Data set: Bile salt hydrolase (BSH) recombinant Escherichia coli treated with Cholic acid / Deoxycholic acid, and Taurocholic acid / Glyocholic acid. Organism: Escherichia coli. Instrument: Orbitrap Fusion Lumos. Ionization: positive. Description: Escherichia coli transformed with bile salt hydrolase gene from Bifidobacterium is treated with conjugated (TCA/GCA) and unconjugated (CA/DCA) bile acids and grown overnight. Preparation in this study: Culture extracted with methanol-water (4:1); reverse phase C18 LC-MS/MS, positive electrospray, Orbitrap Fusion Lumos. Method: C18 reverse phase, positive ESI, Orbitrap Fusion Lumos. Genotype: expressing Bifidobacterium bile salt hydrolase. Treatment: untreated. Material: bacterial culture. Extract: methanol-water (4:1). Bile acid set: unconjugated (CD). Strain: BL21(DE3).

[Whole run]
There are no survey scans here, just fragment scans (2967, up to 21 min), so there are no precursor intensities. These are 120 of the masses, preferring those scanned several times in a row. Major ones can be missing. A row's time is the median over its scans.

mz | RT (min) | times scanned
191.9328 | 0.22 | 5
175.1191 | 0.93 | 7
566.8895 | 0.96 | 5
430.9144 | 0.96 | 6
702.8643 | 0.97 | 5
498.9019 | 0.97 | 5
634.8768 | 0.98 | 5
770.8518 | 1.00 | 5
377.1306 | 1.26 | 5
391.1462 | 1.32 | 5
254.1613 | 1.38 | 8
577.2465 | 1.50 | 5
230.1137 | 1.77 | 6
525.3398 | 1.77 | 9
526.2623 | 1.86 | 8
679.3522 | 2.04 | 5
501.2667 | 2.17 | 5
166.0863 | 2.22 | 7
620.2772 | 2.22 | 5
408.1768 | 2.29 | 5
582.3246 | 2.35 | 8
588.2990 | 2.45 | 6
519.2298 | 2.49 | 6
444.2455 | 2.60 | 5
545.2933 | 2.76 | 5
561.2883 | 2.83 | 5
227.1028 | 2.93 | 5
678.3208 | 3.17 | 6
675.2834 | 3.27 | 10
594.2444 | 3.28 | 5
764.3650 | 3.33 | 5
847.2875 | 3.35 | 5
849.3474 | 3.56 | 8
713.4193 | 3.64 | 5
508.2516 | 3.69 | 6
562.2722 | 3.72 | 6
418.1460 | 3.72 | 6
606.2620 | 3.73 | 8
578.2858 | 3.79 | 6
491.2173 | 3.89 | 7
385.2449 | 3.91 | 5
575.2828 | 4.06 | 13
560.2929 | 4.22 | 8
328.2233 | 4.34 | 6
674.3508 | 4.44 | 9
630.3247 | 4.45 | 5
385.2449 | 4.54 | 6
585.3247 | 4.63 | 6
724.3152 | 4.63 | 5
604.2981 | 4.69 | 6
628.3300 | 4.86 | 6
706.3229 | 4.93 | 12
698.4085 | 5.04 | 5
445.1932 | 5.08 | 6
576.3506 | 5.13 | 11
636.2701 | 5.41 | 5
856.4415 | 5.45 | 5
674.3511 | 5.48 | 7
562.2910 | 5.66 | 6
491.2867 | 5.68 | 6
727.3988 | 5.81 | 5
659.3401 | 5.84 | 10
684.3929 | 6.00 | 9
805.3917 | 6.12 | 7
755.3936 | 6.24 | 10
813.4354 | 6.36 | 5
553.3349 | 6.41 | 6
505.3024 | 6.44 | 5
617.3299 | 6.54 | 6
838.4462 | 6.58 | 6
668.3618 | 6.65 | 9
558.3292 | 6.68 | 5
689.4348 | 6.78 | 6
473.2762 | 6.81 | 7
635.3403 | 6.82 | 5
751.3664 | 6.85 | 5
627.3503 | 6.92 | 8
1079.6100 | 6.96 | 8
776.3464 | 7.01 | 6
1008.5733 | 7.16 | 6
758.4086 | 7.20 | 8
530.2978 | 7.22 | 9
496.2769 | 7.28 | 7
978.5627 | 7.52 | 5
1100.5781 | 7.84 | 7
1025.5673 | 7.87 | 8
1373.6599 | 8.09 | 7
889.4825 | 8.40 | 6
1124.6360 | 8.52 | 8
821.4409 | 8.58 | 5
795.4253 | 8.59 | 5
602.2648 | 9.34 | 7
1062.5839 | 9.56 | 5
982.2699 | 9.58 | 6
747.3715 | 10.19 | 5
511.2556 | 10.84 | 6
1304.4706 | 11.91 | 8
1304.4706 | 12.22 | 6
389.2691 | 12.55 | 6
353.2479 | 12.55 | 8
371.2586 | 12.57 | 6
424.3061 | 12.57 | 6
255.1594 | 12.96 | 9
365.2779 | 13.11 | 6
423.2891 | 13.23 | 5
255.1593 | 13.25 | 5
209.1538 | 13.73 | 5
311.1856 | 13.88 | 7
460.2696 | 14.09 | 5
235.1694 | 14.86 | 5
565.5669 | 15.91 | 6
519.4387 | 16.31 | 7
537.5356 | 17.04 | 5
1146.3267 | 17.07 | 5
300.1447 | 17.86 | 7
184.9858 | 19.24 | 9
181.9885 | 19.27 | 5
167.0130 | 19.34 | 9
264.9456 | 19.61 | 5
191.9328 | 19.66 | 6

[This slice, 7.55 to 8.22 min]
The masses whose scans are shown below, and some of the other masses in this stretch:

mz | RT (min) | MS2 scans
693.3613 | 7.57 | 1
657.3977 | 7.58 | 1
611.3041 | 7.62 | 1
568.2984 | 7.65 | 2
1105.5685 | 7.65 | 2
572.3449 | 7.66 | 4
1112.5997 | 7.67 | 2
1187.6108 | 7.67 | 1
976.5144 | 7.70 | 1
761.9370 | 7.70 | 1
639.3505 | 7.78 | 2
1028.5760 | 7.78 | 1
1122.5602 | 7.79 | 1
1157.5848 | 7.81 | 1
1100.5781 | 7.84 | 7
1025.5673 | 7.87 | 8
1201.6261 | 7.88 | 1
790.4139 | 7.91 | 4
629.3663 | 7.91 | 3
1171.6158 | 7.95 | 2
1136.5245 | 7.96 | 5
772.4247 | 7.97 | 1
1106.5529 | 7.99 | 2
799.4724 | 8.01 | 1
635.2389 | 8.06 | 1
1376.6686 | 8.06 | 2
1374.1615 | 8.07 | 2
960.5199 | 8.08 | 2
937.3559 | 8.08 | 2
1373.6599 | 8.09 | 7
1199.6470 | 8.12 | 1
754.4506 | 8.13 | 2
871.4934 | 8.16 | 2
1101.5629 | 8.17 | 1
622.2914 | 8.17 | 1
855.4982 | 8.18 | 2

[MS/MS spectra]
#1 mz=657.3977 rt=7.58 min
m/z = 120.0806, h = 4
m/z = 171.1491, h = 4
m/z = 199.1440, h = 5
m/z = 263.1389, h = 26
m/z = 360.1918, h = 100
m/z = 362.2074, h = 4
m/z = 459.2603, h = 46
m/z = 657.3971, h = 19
Assigned ions: 459.2603 C24H35N4O5+, 362.2074 C19H28N3O4+, 360.1918 C19H26N3O4+, 263.1389 C14H19N2O3+, 199.1440 C10H19N2O2+, 171.1491 C9H19N2O+. [M+H]+ of C34H52N6O7; a weak lead is CC(C)C(N)C(=O)NC(C(=O)NC(C(=O)N1CCCC1C(=O)N1CCCC1C(=O)NC(Cc1ccccc1)C(=O)O)C(C)C)C(C)C or something close to it. Confidence 0.69. Class: Polypeptides.

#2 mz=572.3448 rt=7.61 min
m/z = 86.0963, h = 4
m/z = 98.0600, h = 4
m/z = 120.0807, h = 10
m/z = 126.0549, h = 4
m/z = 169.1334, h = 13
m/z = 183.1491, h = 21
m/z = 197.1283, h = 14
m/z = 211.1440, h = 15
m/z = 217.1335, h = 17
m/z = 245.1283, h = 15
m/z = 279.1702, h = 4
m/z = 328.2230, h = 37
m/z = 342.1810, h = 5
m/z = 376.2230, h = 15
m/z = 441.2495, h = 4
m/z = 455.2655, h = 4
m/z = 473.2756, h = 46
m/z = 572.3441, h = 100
Fragment formulas: 473.2756 C25H37N4O5+, 328.2230 C16H30N3O4+, 183.1491 C10H19N2O+. [M+H]+ of C30H45N5O6; a weak lead is CC(C)CC(NC(=O)C(Cc1ccccc1)NC(=O)C1CCCN1C(=O)C1CCCN1C(=O)C(N)C(C)C)C(=O)O or something close to it. Confidence 0.51.
Ranked candidates for C30H45N5O6 [M+H]+:
  CC(C)CC(NC(=O)C(Cc1ccccc1)NC(=O)C1CCCN1C(=O)C1CCCN1C(=O)C(N)C(C)C)C(=O)O (0.14)
  none of these (0.86)

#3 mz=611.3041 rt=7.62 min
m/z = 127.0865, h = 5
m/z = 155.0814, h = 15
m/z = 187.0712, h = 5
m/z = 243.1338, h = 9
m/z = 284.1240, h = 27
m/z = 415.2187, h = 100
Assigned ions: 415.2187 C18H31N4O7+, 284.1240 C12H18N3O5+, 155.0814 C7H11N2O2+. C27H43N6O10+; most likely C27H42N6O10 as [M+H]+. No structure assigned. Confidence 0.75.

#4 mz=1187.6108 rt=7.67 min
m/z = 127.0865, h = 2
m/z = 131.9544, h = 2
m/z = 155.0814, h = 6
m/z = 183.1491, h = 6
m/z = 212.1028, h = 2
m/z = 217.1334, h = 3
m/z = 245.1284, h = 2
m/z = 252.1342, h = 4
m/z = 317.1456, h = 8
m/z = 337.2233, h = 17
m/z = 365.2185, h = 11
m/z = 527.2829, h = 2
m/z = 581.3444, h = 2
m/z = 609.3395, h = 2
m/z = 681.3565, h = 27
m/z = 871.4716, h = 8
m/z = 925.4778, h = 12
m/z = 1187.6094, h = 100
Assigned ions: 337.2233 C17H29N4O3+, 317.1456 C12H21N4O6+, 183.1491 C10H19N2O+, 155.0814 C7H11N2O2+. C58H83N12O15+; most likely C58H82N12O15 as [M+H]+. No structure assigned. Confidence 0.81.

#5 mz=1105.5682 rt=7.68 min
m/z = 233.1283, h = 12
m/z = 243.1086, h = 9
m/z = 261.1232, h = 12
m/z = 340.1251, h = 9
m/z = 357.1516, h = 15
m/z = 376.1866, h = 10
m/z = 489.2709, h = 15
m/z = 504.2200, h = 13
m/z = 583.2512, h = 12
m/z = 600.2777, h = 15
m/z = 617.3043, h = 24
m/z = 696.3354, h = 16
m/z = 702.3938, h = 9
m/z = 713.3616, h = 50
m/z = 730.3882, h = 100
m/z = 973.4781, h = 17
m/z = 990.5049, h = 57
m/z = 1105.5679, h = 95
Assigned product ions: 504.2200 C22H30N7O7+, 357.1516 C13H21N6O6+, 233.1283 C13H17N2O2+. C53H77N12O14+; most likely C53H76N12O14 as [M+H]+. No structure assigned. Confidence 0.86.

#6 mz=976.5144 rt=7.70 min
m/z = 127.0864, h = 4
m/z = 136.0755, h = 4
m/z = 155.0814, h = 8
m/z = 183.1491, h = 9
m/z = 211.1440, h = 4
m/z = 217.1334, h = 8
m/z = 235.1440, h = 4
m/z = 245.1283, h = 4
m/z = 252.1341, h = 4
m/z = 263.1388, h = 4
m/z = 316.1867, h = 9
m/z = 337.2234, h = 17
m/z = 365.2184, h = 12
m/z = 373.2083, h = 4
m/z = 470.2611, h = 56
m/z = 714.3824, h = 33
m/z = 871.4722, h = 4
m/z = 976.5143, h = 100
Assigned product ions: 337.2234 C17H29N4O3+, 316.1867 C14H26N3O5+. C49H70N9O12+; most likely C49H69N9O12 as [M+H]+. No structure assigned. Confidence 0.81.

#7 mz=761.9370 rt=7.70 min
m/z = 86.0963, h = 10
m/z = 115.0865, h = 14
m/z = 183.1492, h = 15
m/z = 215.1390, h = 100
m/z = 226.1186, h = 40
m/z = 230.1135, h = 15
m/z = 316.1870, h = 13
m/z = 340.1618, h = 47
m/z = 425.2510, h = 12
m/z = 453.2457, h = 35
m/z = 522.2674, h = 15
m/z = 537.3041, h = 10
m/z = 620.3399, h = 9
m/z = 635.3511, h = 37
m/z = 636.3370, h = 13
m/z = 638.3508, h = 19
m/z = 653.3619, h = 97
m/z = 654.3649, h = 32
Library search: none. No formula scored well. Small ions: 115.0865 C5H11N2O+, 86.0963 C5H12N+.

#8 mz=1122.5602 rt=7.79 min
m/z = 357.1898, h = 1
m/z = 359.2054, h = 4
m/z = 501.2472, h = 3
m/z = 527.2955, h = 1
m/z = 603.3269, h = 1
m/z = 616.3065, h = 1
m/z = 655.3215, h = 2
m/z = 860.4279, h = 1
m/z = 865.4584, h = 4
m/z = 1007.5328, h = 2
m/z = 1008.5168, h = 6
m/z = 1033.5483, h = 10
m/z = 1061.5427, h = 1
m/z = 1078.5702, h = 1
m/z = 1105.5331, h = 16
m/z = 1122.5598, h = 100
C55H77N11NaO13+; most likely C55H77N11O13 as [M+Na]+. No structure assigned. This ion alone may not settle the call. Confidence 0.73.

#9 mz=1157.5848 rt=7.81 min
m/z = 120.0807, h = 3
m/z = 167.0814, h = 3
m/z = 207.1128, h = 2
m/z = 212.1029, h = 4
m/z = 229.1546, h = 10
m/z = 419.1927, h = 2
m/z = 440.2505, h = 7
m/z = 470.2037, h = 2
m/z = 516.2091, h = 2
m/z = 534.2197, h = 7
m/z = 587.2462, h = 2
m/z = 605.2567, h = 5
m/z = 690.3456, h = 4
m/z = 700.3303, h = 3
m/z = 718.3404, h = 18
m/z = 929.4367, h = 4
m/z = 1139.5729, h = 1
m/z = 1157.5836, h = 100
Assigned ions: 1139.5729 C53H79N12O16+, 229.1546 C11H21N2O3+, 212.1029 C9H14N3O3+, 207.1128 C11H15N2O2+, 167.0814 C8H11N2O2+, 120.0807 C8H10N+. Ion formula probably C53H81N12O17+. Confidence 0.56.

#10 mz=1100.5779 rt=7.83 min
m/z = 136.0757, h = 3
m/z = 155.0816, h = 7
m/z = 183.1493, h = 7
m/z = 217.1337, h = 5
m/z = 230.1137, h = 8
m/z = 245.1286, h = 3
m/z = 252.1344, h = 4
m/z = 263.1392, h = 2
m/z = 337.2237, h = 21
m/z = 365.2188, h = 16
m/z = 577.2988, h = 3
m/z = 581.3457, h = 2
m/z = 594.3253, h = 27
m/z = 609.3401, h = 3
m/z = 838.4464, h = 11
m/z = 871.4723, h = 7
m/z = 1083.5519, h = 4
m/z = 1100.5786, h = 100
Comes out with scan 8, and the two masses fit one molecule, C55H77N11O13, as [M+Na]+ there and [M+H]+ here. The ion is then C55H78N11O13+.

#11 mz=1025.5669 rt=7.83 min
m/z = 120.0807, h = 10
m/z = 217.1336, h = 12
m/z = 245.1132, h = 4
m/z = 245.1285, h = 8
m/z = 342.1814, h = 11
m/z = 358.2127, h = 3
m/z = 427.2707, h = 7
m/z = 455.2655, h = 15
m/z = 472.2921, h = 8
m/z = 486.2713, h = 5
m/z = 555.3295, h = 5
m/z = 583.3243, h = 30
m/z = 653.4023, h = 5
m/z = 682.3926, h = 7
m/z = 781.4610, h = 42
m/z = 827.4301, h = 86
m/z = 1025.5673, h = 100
Fragment formulas: 342.1814 C19H24N3O3+, 245.1285 C14H17N2O2+, 217.1336 C13H17N2O+, 120.0807 C8H10N+. Ion formula probably C50H77N10O13+. Confidence 0.55.

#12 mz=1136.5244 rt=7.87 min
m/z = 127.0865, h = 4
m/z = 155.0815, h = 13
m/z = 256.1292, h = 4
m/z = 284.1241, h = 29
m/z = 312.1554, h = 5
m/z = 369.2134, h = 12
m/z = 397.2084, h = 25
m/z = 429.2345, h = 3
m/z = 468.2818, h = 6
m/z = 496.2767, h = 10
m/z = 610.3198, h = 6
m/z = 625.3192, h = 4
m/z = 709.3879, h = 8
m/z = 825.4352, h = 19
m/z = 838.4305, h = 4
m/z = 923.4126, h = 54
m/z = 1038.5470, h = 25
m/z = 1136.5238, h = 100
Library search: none. No formula scored well. Precursor loses H3PO4 to 1038.5470. Small ions: 155.0815 C7H11N2O2+, 127.0865 C6H11N2O+.

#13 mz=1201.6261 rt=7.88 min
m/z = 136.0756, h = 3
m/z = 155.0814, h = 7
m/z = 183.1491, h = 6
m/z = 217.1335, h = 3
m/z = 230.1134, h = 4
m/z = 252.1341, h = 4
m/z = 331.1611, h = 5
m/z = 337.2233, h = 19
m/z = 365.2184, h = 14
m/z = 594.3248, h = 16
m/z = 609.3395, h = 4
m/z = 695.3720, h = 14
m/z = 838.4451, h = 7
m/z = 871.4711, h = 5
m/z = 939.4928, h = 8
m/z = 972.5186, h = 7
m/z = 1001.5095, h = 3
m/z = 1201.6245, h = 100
Fragments: 337.2233 C17H29N4O3+, 155.0814 C7H11N2O2+. C59H85N12O15+; most likely C59H84N12O15 as [M+H]+. No structure assigned. Confidence 0.75.

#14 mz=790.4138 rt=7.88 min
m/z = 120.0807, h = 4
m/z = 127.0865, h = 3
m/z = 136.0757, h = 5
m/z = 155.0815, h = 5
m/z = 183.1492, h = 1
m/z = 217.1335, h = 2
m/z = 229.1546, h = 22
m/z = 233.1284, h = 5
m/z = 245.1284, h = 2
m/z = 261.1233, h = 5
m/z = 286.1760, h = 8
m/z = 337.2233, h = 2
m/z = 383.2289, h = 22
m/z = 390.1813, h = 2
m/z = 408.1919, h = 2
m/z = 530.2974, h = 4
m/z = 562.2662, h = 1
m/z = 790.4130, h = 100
Assigned product ions: 383.2289 C18H31N4O5+, 286.1760 C13H24N3O4+, 229.1546 C11H21N2O3+, 155.0815 C7H11N2O2+. Likely CCC(C)C(NC(=O)C1CCCN1C(=O)CNC(=O)C1CCCN1C(=O)C(Cc1ccccc1)NC(=O)C1CCCN1C(=O)C(N)Cc1ccc(O)cc1)C(=O)O or a close isomer (C41H55N7O9, [M+H]+). Confidence 0.72.

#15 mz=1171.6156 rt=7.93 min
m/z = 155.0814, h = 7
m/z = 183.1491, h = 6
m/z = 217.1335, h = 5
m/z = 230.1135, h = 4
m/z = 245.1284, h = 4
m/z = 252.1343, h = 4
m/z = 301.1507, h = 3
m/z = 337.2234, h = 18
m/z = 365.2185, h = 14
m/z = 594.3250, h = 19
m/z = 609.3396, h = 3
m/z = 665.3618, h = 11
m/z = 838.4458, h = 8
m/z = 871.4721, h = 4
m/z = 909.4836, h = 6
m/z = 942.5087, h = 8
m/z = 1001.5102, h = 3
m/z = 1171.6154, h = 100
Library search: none. No formula scored well. Small ions: 155.0814 C7H11N2O2+.

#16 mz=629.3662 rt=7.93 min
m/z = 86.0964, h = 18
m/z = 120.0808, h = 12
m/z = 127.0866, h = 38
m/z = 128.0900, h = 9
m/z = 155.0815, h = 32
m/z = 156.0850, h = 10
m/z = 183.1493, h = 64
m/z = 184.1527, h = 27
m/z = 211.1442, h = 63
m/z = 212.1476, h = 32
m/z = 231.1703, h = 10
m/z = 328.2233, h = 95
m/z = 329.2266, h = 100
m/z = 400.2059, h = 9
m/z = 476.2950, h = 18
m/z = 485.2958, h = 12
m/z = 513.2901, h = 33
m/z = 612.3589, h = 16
Fragments: 329.2266 C25H29+, 328.2233 C16H30N3O4+, 211.1442 C11H19N2O2+, 183.1493 C10H19N2O+. [M+H]+ of C32H48N6O7; a weak lead is CCC(C)C(NC(=O)C1CCCN1C(=O)C(Cc1ccccc1)NC(=O)C1CCCN1C(=O)CN)C(=O)NC(C(=O)O)C(C)C or something close to it. Confidence 0.51.
Ranked candidates for C32H48N6O7 [M+H]+:
  CCC(C)C(NC(=O)C1CCCN1C(=O)C(Cc1ccccc1)NC(=O)C1CCCN1C(=O)CN)C(=O)NC(C(=O)O)C(C)C (0.35)
  CC(C)CC(NC(=O)C1CCCN1C(=O)C(Cc1ccccc1)NC(=O)C1CCCN1C(=O)CN)C(=O)NC(C(=O)O)C(C)C (in silico) (0.05)
  none of these (0.60)

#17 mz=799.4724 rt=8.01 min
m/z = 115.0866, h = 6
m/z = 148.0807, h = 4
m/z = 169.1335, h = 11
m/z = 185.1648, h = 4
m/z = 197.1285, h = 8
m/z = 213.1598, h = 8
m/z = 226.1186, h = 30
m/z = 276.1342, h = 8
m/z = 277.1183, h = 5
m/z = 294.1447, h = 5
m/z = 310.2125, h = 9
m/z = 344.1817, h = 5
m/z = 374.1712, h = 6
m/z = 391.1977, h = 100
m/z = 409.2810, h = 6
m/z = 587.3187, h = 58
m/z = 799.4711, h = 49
Fragment formulas: 587.3187 C29H43N6O7+, 226.1186 C10H16N3O3+, 169.1335 C9H17N2O+. C40H63N8O9+; most likely C40H62N8O9 as [M+H]+. No structure assigned. Confidence 0.89.

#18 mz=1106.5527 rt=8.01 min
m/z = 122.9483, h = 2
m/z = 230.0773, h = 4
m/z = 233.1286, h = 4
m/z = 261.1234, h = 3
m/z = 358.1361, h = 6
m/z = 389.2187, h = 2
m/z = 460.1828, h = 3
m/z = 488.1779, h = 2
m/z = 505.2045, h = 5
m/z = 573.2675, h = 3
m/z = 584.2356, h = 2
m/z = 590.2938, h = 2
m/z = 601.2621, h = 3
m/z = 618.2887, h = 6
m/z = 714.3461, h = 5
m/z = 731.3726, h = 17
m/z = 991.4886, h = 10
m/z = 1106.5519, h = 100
Peaks explained: 261.1234 C14H17N2O3+, 233.1286 C13H17N2O2+. C53H76N11O15+; most likely C53H75N11O15 as [M+H]+. No structure assigned. Confidence 0.83.

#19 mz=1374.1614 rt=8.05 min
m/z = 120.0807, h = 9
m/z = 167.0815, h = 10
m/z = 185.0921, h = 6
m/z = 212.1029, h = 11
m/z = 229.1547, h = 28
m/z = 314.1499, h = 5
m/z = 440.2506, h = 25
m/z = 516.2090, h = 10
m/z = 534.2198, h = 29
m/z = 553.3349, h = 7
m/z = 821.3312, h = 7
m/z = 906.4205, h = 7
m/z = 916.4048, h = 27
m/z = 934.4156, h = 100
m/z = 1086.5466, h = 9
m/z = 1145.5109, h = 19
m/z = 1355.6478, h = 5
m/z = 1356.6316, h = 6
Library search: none. No formula scored well. Small ions: 167.0815 C8H11N2O2+, 120.0807 C8H10N+.

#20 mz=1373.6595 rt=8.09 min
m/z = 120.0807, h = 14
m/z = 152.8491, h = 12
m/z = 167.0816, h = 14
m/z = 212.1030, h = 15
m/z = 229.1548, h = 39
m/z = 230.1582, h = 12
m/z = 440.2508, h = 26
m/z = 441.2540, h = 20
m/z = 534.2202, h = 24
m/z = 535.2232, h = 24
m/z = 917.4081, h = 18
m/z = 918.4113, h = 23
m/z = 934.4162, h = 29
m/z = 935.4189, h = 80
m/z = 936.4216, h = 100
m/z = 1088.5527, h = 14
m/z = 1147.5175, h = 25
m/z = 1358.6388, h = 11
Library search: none. No formula scored well. Small ions: 167.0816 C8H11N2O2+, 120.0807 C8H10N+.

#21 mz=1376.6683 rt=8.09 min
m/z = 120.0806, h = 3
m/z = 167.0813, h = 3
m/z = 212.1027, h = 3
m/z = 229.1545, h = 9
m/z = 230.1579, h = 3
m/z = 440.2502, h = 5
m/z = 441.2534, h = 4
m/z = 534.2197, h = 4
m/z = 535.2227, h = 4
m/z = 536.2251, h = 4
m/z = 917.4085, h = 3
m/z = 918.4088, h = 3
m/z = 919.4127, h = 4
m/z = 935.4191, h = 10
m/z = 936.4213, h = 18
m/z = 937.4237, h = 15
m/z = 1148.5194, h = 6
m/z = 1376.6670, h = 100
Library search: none. No formula scored well. Small ions: 167.0813 C8H11N2O2+, 120.0806 C8H10N+. Possible markers: 120.0806 (phenylalanine immonium).

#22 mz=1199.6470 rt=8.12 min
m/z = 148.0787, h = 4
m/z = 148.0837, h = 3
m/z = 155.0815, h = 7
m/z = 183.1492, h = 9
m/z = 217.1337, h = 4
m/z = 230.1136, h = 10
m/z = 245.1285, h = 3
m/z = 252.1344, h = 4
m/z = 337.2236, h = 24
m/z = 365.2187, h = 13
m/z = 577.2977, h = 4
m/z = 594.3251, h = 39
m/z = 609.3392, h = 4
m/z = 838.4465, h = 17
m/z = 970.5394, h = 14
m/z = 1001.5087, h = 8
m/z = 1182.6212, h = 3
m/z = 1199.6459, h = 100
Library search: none. No formula scored well. Small ions: 155.0815 C7H11N2O2+.

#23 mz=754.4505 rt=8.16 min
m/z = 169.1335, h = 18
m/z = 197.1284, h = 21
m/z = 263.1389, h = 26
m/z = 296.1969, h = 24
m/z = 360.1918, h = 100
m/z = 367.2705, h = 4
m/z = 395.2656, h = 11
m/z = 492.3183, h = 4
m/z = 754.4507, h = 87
Assigned product ions: 296.1969 C15H26N3O3+, 263.1389 C14H19N2O3+. C39H60N7O8+; most likely C39H59N7O8 as [M+H]+. No structure assigned. Confidence 0.86.
Ranked candidates for C39H59N7O8 [M+H]+:
  CC(C)C(N)C(=O)N1CCCC1C(=O)NC(C(=O)NC(C(=O)N1CCCC1C(=O)N1CCCC1C(=O)NC(Cc1ccccc1)C(=O)O)C(C)C)C(C)C (in silico) (0.12)
  none of these (0.88)

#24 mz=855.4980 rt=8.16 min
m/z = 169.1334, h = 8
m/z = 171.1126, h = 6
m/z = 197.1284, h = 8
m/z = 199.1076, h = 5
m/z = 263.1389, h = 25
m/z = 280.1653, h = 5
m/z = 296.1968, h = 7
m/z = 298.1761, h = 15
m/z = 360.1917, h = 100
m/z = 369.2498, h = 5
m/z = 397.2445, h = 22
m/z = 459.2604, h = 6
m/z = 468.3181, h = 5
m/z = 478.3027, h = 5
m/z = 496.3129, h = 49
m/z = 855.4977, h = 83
Assigned ions: 496.3129 C24H42N5O6+, 360.1917 C19H26N3O4+, 298.1761 C14H24N3O4+, 263.1389 C14H19N2O3+. [M+H]+ of C43H66N8O10; a weak lead is CC(C)C(NC(=O)C(NC(=O)C1CCCN1C(=O)C(N)C(C)O)C(C)C)C(=O)NC(C(=O)N1CCCC1C(=O)N1CCCC1C(=O)NC(Cc1ccccc1)C(=O)O)C(C)C or something close to it. Confidence 0.63.

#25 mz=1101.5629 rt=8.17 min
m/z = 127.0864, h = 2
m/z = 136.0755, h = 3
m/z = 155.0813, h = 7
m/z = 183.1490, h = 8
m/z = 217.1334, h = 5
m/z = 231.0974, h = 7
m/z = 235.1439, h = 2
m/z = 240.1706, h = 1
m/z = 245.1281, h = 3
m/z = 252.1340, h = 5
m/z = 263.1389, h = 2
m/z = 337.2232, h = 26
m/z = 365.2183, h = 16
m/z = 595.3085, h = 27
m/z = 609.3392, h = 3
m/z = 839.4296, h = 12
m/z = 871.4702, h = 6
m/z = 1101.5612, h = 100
Fragments: 337.2232 C17H29N4O3+, 252.1340 C12H18N3O3+, 231.0974 C9H15N2O5+, 217.1334 C13H17N2O+, 183.1490 C10H19N2O+, 155.0813 C7H11N2O2+. C55H77N10O14+; most likely C55H76N10O14 as [M+H]+. No structure assigned. Confidence 0.81.

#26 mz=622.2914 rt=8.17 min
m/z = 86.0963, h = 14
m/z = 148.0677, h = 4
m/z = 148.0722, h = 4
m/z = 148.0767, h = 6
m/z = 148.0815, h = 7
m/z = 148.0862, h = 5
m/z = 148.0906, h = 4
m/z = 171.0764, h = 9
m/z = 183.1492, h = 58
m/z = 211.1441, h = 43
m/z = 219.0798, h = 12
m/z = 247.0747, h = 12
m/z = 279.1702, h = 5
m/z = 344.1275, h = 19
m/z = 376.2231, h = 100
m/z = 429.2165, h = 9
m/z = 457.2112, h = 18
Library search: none. No formula scored well. Small ions: 171.0764 C7H11N2O3+, 86.0963 C5H12N+.

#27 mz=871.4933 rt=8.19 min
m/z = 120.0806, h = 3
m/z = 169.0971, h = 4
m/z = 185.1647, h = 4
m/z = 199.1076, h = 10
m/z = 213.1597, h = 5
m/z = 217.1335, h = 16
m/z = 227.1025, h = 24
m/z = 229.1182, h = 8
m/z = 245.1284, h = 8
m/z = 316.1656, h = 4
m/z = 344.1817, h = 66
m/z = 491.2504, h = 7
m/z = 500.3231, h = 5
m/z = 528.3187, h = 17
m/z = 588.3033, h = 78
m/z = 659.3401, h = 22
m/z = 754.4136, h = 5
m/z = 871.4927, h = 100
Fragment formulas: 588.3033 C29H42N5O8+, 245.1284 C14H17N2O2+, 229.1182 C10H17N2O4+, 227.1025 C10H15N2O4+, 217.1335 C13H17N2O+, 199.1076 C9H15N2O3+. C43H67N8O11+; most likely C43H66N8O11 as [M+H]+. No structure assigned. Confidence 0.82.

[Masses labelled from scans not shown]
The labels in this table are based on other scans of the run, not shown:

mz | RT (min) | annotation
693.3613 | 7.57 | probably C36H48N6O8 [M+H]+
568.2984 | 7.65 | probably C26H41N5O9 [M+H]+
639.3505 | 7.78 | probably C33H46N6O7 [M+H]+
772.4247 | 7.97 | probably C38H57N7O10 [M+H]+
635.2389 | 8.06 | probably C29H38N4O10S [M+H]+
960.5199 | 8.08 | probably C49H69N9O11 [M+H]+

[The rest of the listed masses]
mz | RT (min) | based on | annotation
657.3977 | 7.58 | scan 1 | tentatively CC(C)C(N)C(=O)NC(C(=O)NC(C(=O)N1CCCC1C(=O)N1CCCC1C(=O)NC(Cc1ccccc1)C(=O)O)C(C)C)C(C)C or an isomer, C34H52N6O7 [M+H]+
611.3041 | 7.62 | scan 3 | probably C27H42N6O10 [M+H]+
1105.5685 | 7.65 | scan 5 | probably C53H76N12O14 [M+H]+
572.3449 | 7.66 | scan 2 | tentatively CC(C)CC(NC(=O)C(Cc1ccccc1)NC(=O)C1CCCN1C(=O)C1CCCN1C(=O)C(N)C(C)C)C(=O)O or an isomer, C30H45N5O6 [M+H]+
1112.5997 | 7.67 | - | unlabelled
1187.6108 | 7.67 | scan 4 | probably C58H82N12O15 [M+H]+
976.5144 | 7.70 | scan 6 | probably C49H69N9O12 [M+H]+
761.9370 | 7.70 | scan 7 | unlabelled
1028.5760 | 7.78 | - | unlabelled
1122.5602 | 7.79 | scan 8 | probably C55H77N11O13 [M+Na]+
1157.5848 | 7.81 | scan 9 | tentatively C53H81N12O17+
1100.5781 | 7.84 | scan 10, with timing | probably [M+H]+ of the molecule that gives 1122.5602 (C55H77N11O13)
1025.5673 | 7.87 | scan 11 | tentatively C50H77N10O13+
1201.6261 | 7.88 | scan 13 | probably C59H84N12O15 [M+H]+
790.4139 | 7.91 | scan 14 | likely CCC(C)C(NC(=O)C1CCCN1C(=O)CNC(=O)C1CCCN1C(=O)C(Cc1ccccc1)NC(=O)C1CCCN1C(=O)C(N)Cc1ccc(O)cc1)C(=O)O or an isomer, C41H55N7O9 [M+H]+
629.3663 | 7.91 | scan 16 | tentatively CCC(C)C(NC(=O)C1CCCN1C(=O)C(Cc1ccccc1)NC(=O)C1CCCN1C(=O)CN)C(=O)NC(C(=O)O)C(C)C or an isomer, C32H48N6O7 [M+H]+
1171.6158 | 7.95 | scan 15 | unlabelled
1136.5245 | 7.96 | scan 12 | unlabelled
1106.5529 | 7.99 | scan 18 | probably C53H75N11O15 [M+H]+
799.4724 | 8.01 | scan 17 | probably C40H62N8O9 [M+H]+
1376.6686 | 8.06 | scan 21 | unlabelled
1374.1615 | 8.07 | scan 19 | unlabelled
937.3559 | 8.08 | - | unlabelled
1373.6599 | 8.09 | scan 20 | unlabelled
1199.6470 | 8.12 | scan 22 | unlabelled
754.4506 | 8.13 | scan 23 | probably C39H59N7O8 [M+H]+
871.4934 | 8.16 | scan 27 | probably C43H66N8O11 [M+H]+
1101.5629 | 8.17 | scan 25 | probably C55H76N10O14 [M+H]+
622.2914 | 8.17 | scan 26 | unlabelled
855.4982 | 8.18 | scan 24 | tentatively CC(C)C(NC(=O)C(NC(=O)C1CCCN1C(=O)C(N)C(C)O)C(C)C)C(=O)NC(C(=O)N1CCCC1C(=O)N1CCCC1C(=O)NC(Cc1ccccc1)C(=O)O)C(C)C or an isomer, C43H66N8O10 [M+H]+

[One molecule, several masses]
- At 7.79 min, 2 masses probably come from one molecule, C55H77N11O13: 1122.5602 [M+Na]+ and 1100.5781 [M+H]+.